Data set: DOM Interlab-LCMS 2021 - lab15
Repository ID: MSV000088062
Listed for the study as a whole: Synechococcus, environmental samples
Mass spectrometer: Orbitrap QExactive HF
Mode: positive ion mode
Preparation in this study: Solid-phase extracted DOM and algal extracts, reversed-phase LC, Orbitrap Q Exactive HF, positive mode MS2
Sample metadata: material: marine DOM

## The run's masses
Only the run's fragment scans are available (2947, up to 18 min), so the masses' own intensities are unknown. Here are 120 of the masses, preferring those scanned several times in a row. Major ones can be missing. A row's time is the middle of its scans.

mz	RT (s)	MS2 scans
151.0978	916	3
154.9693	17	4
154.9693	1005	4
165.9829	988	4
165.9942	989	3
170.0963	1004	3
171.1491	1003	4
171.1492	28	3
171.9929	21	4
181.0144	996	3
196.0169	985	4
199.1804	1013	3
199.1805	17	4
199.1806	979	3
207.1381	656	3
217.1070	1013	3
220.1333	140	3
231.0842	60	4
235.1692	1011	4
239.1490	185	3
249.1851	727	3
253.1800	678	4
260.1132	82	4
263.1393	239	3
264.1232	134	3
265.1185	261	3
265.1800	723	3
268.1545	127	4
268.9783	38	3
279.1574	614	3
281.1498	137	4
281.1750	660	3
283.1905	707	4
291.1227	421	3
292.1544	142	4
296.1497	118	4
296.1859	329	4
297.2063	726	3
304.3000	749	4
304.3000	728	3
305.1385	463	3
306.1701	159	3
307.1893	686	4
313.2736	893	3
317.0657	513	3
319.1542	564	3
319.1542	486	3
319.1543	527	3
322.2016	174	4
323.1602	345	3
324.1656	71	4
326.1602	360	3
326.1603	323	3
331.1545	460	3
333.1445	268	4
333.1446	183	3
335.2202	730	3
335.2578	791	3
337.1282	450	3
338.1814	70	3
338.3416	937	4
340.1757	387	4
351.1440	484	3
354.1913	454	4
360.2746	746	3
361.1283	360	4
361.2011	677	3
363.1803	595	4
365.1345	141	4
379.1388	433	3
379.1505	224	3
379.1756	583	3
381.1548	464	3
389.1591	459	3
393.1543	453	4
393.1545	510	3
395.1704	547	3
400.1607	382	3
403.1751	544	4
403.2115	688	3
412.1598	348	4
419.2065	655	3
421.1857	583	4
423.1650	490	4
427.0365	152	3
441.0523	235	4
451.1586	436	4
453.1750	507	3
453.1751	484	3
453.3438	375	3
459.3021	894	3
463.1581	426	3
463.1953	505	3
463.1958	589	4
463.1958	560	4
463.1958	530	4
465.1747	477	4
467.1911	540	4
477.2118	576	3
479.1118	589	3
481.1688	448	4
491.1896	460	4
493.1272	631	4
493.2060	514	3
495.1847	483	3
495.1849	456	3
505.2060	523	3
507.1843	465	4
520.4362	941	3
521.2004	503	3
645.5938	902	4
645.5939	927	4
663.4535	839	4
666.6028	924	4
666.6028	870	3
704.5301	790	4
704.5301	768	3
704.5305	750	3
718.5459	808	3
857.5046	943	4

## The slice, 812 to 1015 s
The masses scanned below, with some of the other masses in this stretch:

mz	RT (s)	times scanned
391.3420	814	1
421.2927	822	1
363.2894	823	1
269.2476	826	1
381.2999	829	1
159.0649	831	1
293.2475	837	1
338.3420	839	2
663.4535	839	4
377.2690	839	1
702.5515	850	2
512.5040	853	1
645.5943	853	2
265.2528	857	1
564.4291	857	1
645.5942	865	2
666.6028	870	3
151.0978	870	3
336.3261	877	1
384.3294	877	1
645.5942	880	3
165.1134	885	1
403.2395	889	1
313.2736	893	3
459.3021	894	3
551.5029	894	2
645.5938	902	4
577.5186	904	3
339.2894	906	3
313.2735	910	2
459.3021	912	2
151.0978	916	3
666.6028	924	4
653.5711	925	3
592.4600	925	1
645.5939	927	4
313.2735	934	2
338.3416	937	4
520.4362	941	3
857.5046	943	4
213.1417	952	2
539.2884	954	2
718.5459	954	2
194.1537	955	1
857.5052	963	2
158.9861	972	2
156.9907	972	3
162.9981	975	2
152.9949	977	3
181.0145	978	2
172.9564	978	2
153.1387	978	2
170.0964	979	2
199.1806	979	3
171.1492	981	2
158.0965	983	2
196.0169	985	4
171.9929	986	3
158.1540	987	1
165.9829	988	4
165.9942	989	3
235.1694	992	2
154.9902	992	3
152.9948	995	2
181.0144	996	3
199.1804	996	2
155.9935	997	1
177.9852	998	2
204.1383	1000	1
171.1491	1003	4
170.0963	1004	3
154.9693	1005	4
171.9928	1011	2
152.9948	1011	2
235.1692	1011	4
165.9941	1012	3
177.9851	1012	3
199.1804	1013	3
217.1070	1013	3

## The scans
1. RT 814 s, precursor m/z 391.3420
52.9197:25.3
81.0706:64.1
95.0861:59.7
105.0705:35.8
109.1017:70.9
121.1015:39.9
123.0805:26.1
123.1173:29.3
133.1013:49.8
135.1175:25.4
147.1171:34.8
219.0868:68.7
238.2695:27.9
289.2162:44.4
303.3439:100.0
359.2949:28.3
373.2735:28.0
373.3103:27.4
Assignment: Tentative composition C22H47O5+. This spectrum alone may not be enough to confirm it. (p = 0.60).
Assigned peaks: m/z 81.0706 C6H9+; m/z 95.0861 C7H11+; m/z 105.0705 C8H9+; m/z 109.1017 C8H13+; m/z 121.1015 C9H13+; m/z 123.0805 C8H11O+; m/z 123.1173 C9H15+; m/z 133.1013 C10H13+; m/z 135.1175 C10H15+; m/z 147.1171 C11H15+
Candidates for C22H46O5 [M+H]+, with the chance of each: 23% 2-[2-[2-(2-tetradecoxyethoxy)ethoxy]ethoxy]ethanol, CCCCCCCCCCCCCCOCCOCCOCCOCCO; 77% other

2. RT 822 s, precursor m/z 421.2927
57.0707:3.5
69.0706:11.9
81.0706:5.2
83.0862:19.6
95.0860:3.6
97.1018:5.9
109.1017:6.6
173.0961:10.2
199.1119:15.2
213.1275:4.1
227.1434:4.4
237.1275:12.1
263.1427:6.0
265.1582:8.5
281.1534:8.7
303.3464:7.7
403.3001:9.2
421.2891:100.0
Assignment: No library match. No formula scored well. Small ions: 109.1017 C8H13+, 97.1018 C7H13+, 95.0860 C7H11+, 83.0862 C6H11+, 81.0706 C6H9+, 69.0706 C5H9+, 57.0707 C4H9+.

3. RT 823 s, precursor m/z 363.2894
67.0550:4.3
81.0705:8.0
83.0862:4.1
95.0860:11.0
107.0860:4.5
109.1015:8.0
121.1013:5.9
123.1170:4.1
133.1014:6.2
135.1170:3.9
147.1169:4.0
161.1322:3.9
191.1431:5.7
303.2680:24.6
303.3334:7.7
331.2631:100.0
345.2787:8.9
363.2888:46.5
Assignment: The ion is C23H39O3+. (p = 1.00).
Assigned peaks: m/z 67.0550 C5H7+; m/z 81.0705 C6H9+; m/z 83.0862 C6H11+; m/z 95.0860 C7H11+; m/z 107.0860 C8H11+; m/z 109.1015 C8H13+; m/z 121.1013 C9H13+; m/z 123.1170 C9H15+; m/z 133.1014 C10H13+; m/z 147.1169 C11H15+; m/z 191.1431 C13H19O+; m/z 331.2631 C22H35O2+; m/z 345.2787 C23H37O2+; m/z 363.2888 precursor

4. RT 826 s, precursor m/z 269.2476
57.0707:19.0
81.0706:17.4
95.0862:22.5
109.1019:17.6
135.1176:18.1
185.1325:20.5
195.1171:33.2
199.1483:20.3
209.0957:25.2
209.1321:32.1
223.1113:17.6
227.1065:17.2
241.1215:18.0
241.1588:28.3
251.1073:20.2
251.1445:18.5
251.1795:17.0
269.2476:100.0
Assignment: Tentative composition C17H33O2+.

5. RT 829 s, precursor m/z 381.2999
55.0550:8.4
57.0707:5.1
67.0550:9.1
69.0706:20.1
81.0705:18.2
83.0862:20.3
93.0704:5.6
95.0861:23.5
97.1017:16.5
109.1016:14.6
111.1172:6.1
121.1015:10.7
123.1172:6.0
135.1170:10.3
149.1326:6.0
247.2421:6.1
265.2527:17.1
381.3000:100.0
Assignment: The ion is C23H41O4+. (p = 1.00). Likely class: Glycerolipids.
Assigned peaks: m/z 55.0550 C4H7+; m/z 57.0707 C4H9+; m/z 67.0550 C5H7+; m/z 69.0706 C5H9+; m/z 81.0705 C6H9+; m/z 83.0862 C6H11+; m/z 93.0704 C7H9+; m/z 95.0861 C7H11+; m/z 97.1017 C7H13+; m/z 109.1016 C8H13+; m/z 111.1172 C8H15+; m/z 121.1015 C9H13+; m/z 123.1172 C9H15+; m/z 135.1170 C10H15+; m/z 149.1326 C11H17+; m/z 247.2421 C18H31+; m/z 265.2527 C18H33O+; m/z 381.3000 precursor

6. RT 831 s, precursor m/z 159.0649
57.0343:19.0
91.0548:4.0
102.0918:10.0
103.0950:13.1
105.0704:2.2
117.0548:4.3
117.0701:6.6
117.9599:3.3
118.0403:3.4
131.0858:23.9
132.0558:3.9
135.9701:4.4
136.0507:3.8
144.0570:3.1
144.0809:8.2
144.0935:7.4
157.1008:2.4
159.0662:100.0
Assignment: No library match. No formula scored well. Losses from the precursor: C2H2O to 117.0548. Small ions: 132.0558 C7H6N3+, 118.0403 C6H4N3+, 117.0548 C5H9O3+, 105.0704 C8H9+, 91.0548 C7H7+, 57.0343 C3H5O+. Possible markers: 91.0548 (benzyl or tropylium).

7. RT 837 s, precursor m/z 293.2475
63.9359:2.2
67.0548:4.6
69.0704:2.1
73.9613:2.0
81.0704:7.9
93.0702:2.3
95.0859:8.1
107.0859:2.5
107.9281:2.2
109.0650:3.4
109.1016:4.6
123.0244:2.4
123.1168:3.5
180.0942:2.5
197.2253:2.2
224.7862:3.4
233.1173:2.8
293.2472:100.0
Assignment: The ion is C19H33O2+. (p = 0.99).
Assigned peaks: m/z 67.0548 C5H7+; m/z 69.0704 C5H9+; m/z 81.0704 C6H9+; m/z 93.0702 C7H9+; m/z 95.0859 C7H11+; m/z 107.0859 C8H11+; m/z 109.0650 C7H9O+; m/z 109.1016 C8H13+; m/z 123.1168 C9H15+; m/z 293.2472 precursor

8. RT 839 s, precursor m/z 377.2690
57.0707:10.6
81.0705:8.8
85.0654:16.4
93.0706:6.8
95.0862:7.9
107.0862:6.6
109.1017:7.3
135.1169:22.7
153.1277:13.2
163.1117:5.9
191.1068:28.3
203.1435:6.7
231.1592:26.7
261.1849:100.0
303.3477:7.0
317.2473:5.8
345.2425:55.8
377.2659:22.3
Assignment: The ion is C23H37O4+. (p = 0.99).
Assigned peaks: m/z 57.0707 C4H9+; m/z 81.0705 C6H9+; m/z 85.0654 C5H9O+; m/z 93.0706 C7H9+; m/z 95.0862 C7H11+; m/z 107.0862 C8H11+; m/z 109.1017 C8H13+; m/z 135.1169 C10H15+; m/z 153.1277 C10H17O+; m/z 163.1117 C11H15O+; m/z 191.1068 C12H15O2+; m/z 203.1435 C14H19O+; m/z 231.1592 C12H23O4+; m/z 261.1849 C17H25O2+; m/z 345.2425 C22H33O3+; m/z 377.2659 precursor

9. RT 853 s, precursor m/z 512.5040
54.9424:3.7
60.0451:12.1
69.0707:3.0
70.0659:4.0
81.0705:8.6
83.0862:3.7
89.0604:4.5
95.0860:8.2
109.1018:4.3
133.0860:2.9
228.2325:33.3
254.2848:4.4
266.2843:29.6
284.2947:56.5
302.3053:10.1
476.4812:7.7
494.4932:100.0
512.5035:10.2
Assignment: Cer 32:0;O2, C32H65NO3, [M+H]+ (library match). Sum composition; the individual chains are not resolved. (ceramide).
Assigned peaks: m/z 95.0860 C7H11+; m/z 109.1018 C8H13+; m/z 228.2325 C14H30NO+; m/z 254.2848 C17H36N+; m/z 266.2843 C18H36N+; m/z 284.2947 C18H38NO+; m/z 302.3053 C18H40NO2+; m/z 494.4932 C32H64NO2+; m/z 512.5035 precursor

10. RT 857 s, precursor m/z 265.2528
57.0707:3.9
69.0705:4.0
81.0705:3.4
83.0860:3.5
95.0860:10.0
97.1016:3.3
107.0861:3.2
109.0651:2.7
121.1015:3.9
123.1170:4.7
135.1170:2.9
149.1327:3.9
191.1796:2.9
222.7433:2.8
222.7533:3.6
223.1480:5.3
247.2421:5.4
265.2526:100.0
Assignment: The ion is C18H33O+. (p = 0.98).
Assigned peaks: m/z 57.0707 C4H9+; m/z 69.0705 C5H9+; m/z 81.0705 C6H9+; m/z 83.0860 C6H11+; m/z 95.0860 C7H11+; m/z 97.1016 C7H13+; m/z 107.0861 C8H11+; m/z 109.0651 C7H9O+; m/z 121.1015 C9H13+; m/z 123.1170 C9H15+; m/z 135.1170 C10H15+; m/z 149.1327 C11H17+; m/z 191.1796 C14H23+; m/z 247.2421 C18H31+; m/z 265.2526 precursor

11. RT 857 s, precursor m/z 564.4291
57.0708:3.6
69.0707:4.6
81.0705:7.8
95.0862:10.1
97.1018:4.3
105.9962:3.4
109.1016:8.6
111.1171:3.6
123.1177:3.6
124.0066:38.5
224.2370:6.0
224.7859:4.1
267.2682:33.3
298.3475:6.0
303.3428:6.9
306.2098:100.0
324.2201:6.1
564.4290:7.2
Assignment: Likely formula C30H61NO6S ([M+H]+, ion C30H62NO6S+). (p = 0.91). Likely class: Fatty Acyls.
Assigned peaks: m/z 69.0707 C5H9+; m/z 81.0705 C6H9+; m/z 95.0862 C7H11+; m/z 97.1018 C7H13+; m/z 109.1016 C8H13+; m/z 124.0066 C2H6NO3S+; m/z 267.2682 C18H35O+; m/z 298.3475 C20H44N+; m/z 306.2098 C15H32NO3S+; m/z 564.4290 precursor
Candidates for C30H61NO6S [M+H]+, with the chance of each: 13% CCCCCCCCCCCCCC(O)C(=O)NC(CS(=O)(=O)O)C(O)CCCCCCCCCCCC; 87% other

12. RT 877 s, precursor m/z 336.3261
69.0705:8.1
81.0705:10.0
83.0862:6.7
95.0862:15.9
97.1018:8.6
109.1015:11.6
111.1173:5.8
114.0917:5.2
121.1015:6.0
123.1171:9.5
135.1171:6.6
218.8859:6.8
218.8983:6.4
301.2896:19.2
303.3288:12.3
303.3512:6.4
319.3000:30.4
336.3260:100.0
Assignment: The ion is C22H42NO+. (p = 0.99).
Assigned peaks: m/z 69.0705 C5H9+; m/z 81.0705 C6H9+; m/z 83.0862 C6H11+; m/z 95.0862 C7H11+; m/z 97.1018 C7H13+; m/z 109.1015 C8H13+; m/z 111.1173 C8H15+; m/z 121.1015 C9H13+; m/z 123.1171 C9H15+; m/z 135.1171 C10H15+; m/z 301.2896 C22H37+; m/z 319.3000 C22H39O+; m/z 336.3260 precursor

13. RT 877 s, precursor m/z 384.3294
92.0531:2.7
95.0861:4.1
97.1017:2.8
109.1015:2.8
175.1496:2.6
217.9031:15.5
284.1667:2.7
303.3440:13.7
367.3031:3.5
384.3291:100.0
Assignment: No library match. No formula scored well. Losses from the precursor: NH3 to 367.3031. Small ions: 109.1015 C8H13+, 97.1017 C7H13+, 95.0861 C7H11+.

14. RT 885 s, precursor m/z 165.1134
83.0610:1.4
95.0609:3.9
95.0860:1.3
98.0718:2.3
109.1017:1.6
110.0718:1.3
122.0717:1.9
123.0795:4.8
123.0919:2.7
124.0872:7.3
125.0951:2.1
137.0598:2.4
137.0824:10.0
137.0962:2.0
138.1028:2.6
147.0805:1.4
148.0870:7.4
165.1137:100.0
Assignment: The ion is C8H13N4+. (p = 0.98).
Assigned peaks: m/z 83.0610 C4H7N2+; m/z 95.0609 C5H7N2+; m/z 98.0718 C4H8N3+; m/z 110.0718 C5H8N3+; m/z 122.0717 C6H8N3+; m/z 123.0795 C6H9N3+•; m/z 123.0919 C7H11N2+; m/z 124.0872 C6H10N3+; m/z 137.0824 C6H9N4+; m/z 137.0962 C7H11N3+•; m/z 138.1028 C7H12N3+; m/z 147.0805 C8H9N3+•; m/z 148.0870 C8H10N3+; m/z 165.1137 precursor

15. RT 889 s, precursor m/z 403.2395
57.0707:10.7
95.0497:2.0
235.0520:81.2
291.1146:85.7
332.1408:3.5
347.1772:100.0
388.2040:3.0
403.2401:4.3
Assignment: Likely formula C24H35O3P ([M+H]+, ion C24H36O3P+). (p = 0.97). Likely class: Benzene and substituted derivatives.
Assigned peaks: m/z 57.0707 C4H9+; m/z 235.0520 C12H12O3P+; m/z 291.1146 C16H20O3P+; m/z 347.1772 C20H28O3P+; m/z 403.2401 precursor
Candidates for C24H35O3P [M+H]+, with the chance of each: 12% CC(C)(C)c1ccc(OP(O)Oc2ccc(C(C)(C)C)cc2C(C)(C)C)cc1; 9% CC(C)(C)c1ccc(OP(O)Oc2ccccc2C(C)(C)C)c(C(C)(C)C)c1; 4% CCCCOP(Oc1ccc(C(C)(C)C)cc1)Oc1ccc(C(C)(C)C)cc1 (in silico); 75% other

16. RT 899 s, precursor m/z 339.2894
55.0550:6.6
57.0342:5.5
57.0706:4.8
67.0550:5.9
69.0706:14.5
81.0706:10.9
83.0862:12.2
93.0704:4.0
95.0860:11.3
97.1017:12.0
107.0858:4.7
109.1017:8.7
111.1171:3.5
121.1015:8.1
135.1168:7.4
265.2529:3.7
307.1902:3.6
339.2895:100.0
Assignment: Likely formula C21H40O4 ([M+H-H2O]+, ion C21H39O3+). (p = 0.97).
Assigned peaks: m/z 55.0550 C4H7+; m/z 57.0342 C3H5O+; m/z 57.0706 C4H9+; m/z 67.0550 C5H7+; m/z 69.0706 C5H9+; m/z 81.0706 C6H9+; m/z 83.0862 C6H11+; m/z 93.0704 C7H9+; m/z 95.0860 C7H11+; m/z 97.1017 C7H13+; m/z 107.0858 C8H11+; m/z 109.1017 C8H13+; m/z 111.1171 C8H15+; m/z 121.1015 C9H13+; m/z 135.1168 C10H15+; m/z 265.2529 C18H33O+; m/z 339.2895 precursor

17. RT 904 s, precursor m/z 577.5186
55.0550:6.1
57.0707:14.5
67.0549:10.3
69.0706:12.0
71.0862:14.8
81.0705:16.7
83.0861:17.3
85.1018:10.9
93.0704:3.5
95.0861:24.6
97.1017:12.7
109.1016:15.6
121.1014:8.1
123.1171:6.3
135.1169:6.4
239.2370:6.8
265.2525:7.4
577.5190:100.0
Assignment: Tentative composition C37H69O4+.
Assigned peaks: m/z 55.0550 C4H7+; m/z 57.0707 C4H9+; m/z 67.0549 C5H7+; m/z 69.0706 C5H9+; m/z 71.0862 C5H11+; m/z 81.0705 C6H9+; m/z 83.0861 C6H11+; m/z 85.1018 C6H13+; m/z 93.0704 C7H9+; m/z 95.0861 C7H11+; m/z 97.1017 C7H13+; m/z 109.1016 C8H13+; m/z 121.1014 C9H13+; m/z 123.1171 C9H15+; m/z 135.1169 C10H15+; m/z 239.2370 C16H31O+; m/z 265.2525 C18H33O+; m/z 577.5190 precursor

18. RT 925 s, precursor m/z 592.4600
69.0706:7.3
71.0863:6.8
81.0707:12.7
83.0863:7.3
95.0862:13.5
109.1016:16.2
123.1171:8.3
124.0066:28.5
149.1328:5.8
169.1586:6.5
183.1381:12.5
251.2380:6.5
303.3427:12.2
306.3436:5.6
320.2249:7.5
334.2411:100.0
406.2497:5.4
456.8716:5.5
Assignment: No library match. Candidate ion formulas, none certain: C32H66NO6S+, score 0.25. Small ions: 149.1328 C11H17+, 123.1171 C9H15+, 109.1016 C8H13+, 95.0862 C7H11+, 83.0863 C6H11+, 81.0707 C6H9+, 71.0863 C5H11+, 69.0706 C5H9+.

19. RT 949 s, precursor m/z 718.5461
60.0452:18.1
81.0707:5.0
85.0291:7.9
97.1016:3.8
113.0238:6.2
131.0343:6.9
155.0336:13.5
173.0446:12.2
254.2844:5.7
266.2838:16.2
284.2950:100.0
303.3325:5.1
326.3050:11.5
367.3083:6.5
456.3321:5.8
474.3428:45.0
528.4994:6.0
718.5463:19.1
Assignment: Tentative composition C39H76NO10+. (p = 0.53).
Assigned peaks: m/z 60.0452 C2H6NO+; m/z 81.0707 C6H9+; m/z 85.0291 C4H5O2+; m/z 113.0238 C5H5O3+; m/z 131.0343 C5H7O4+; m/z 155.0336 C7H7O4+; m/z 173.0446 C7H9O5+; m/z 254.2844 C17H36N+; m/z 284.2950 C18H38NO+; m/z 456.3321 C25H46NO6+; m/z 474.3428 C25H48NO7+; m/z 528.4994 C32H66NO4+; m/z 718.5463 precursor
Candidates for C39H75NO10 [M+H]+, with the chance of each: 10% CCCCCCCCCCCCCCCC(O)C(COC1OC(C(=O)OC)C(O)C(O)C1O)NC(=O)C(O)CCCCCCCCCCCC; 90% other

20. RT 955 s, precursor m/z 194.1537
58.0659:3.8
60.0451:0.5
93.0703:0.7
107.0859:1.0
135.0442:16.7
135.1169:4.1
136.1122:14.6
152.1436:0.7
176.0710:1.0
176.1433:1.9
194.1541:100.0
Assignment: The ion is C12H20NO+. (p = 0.98).
Assigned peaks: m/z 58.0659 C3H8N+; m/z 93.0703 C7H9+; m/z 107.0859 C8H11+; m/z 135.1169 C10H15+; m/z 136.1122 C9H14N+; m/z 152.1436 C10H18N+; m/z 176.1433 C12H18N+; m/z 194.1541 precursor

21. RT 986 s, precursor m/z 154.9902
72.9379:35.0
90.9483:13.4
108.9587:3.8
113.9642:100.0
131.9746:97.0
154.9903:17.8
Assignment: Likely inorganic or metal-containing ion. (p = 0.80)

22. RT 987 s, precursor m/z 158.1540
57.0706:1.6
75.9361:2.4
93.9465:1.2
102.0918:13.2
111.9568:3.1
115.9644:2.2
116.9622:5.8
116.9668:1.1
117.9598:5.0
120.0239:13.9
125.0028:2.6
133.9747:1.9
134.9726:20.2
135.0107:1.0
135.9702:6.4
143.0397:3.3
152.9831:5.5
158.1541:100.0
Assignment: Likely formula C9H19NO ([M+H]+, ion C9H20NO+).

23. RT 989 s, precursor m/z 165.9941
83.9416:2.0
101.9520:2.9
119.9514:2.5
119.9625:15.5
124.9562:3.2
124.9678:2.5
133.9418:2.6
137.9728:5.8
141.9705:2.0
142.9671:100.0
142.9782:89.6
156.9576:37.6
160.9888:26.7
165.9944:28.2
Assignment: Likely inorganic or metal-containing ion. (p = 0.80)

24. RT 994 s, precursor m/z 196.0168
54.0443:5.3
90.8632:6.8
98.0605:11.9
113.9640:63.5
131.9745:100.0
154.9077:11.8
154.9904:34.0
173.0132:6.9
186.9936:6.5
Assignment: Likely inorganic or metal-containing ion. (p = 0.80)

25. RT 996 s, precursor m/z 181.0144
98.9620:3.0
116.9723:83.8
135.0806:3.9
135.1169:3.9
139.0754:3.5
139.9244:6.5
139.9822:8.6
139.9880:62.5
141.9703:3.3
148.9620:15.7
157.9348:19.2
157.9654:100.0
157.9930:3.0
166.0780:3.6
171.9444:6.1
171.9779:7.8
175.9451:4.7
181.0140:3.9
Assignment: Likely inorganic or metal-containing ion. (p = 0.80)

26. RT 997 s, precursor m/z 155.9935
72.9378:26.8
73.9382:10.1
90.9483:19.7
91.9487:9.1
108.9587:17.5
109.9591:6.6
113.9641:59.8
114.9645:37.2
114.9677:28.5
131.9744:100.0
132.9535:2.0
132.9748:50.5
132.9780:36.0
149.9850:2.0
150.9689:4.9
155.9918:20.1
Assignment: Likely inorganic or metal-containing ion. (p = 0.80)

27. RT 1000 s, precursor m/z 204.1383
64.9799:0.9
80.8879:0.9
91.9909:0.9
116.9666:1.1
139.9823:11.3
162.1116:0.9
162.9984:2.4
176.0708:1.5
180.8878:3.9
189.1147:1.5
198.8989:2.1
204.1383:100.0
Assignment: Tentative composition C13H18NO+. This spectrum alone may not be enough to confirm it.

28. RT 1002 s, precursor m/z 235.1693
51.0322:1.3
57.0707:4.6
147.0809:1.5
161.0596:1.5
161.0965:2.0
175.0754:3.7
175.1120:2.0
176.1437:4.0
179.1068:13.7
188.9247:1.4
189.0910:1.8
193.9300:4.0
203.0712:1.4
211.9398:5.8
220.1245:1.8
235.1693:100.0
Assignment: The ion is C15H23O2+.

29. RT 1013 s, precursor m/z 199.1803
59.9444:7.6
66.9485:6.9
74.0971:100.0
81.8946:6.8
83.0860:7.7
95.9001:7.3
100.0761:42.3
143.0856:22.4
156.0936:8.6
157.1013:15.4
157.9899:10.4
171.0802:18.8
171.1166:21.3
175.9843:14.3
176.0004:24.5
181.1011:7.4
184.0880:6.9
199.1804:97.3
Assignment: Likely formula C11H22N2O ([M+H]+, ion C11H23N2O+). (p = 0.83). Likely class: Organic carbonic acids and derivatives.
Assigned peaks: m/z 74.0971 C4H12N+; m/z 83.0860 C6H11+; m/z 100.0761 C5H10NO+; m/z 199.1804 precursor

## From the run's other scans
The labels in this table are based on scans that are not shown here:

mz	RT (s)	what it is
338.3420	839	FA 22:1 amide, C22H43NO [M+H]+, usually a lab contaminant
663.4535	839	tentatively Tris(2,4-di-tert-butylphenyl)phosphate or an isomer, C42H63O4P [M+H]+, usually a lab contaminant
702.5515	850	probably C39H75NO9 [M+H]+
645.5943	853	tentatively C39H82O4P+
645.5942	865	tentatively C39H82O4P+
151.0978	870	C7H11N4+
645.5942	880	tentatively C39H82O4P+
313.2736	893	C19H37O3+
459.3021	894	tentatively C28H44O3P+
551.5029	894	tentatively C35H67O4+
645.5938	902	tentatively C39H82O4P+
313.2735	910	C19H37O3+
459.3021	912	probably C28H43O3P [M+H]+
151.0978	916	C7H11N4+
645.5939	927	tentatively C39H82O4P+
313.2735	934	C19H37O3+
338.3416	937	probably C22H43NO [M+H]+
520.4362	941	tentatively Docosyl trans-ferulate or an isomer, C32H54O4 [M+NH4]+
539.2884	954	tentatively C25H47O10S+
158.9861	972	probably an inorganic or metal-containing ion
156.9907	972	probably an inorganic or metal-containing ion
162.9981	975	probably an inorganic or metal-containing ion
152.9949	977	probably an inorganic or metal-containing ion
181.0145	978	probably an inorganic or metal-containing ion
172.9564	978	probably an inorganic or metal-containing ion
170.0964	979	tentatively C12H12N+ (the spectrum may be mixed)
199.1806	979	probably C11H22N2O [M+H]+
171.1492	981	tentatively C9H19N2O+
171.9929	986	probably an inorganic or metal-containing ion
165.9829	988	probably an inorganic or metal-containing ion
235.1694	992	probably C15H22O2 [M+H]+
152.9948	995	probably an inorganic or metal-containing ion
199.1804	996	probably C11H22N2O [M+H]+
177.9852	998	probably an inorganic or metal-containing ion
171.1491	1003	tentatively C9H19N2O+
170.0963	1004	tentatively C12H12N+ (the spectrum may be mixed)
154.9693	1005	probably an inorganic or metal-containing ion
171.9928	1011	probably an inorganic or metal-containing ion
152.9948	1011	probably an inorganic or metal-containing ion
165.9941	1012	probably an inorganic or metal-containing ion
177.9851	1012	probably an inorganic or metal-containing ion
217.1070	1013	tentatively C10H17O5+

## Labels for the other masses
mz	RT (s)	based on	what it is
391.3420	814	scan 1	tentatively C22H47O5+
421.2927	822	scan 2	unlabelled
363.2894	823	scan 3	C23H39O3+
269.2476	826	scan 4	tentatively C17H33O2+
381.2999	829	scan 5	C23H41O4+
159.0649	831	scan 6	unlabelled
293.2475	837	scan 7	C19H33O2+
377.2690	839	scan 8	C23H37O4+
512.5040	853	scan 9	putatively Cer 32:0;O2, C32H65NO3 [M+H]+
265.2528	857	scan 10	C18H33O+
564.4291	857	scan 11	probably C30H61NO6S [M+H]+
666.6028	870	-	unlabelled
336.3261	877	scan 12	C22H42NO+
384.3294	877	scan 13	unlabelled
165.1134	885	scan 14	C8H13N4+
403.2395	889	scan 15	probably C24H35O3P [M+H]+
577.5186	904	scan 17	tentatively C37H69O4+
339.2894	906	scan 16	probably C21H40O4 [M+H-H2O]+
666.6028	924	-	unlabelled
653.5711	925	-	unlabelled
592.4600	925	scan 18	unlabelled
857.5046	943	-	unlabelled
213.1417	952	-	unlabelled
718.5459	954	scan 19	tentatively C39H76NO10+
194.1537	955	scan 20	C12H20NO+
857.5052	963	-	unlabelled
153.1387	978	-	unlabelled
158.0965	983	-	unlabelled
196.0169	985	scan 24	probably an inorganic or metal-containing ion
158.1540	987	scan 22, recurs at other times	probably C9H19NO [M+H]+ (perhaps background, or a peak's tail)
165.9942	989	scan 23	probably an inorganic or metal-containing ion
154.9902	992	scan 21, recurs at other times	probably an inorganic or metal-containing ion (perhaps background, or a peak's tail)
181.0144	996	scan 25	probably an inorganic or metal-containing ion
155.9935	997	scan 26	probably an inorganic or metal-containing ion
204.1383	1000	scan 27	tentatively C13H18NO+
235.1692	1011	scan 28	probably C15H23O2+
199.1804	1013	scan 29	probably C11H22N2O [M+H]+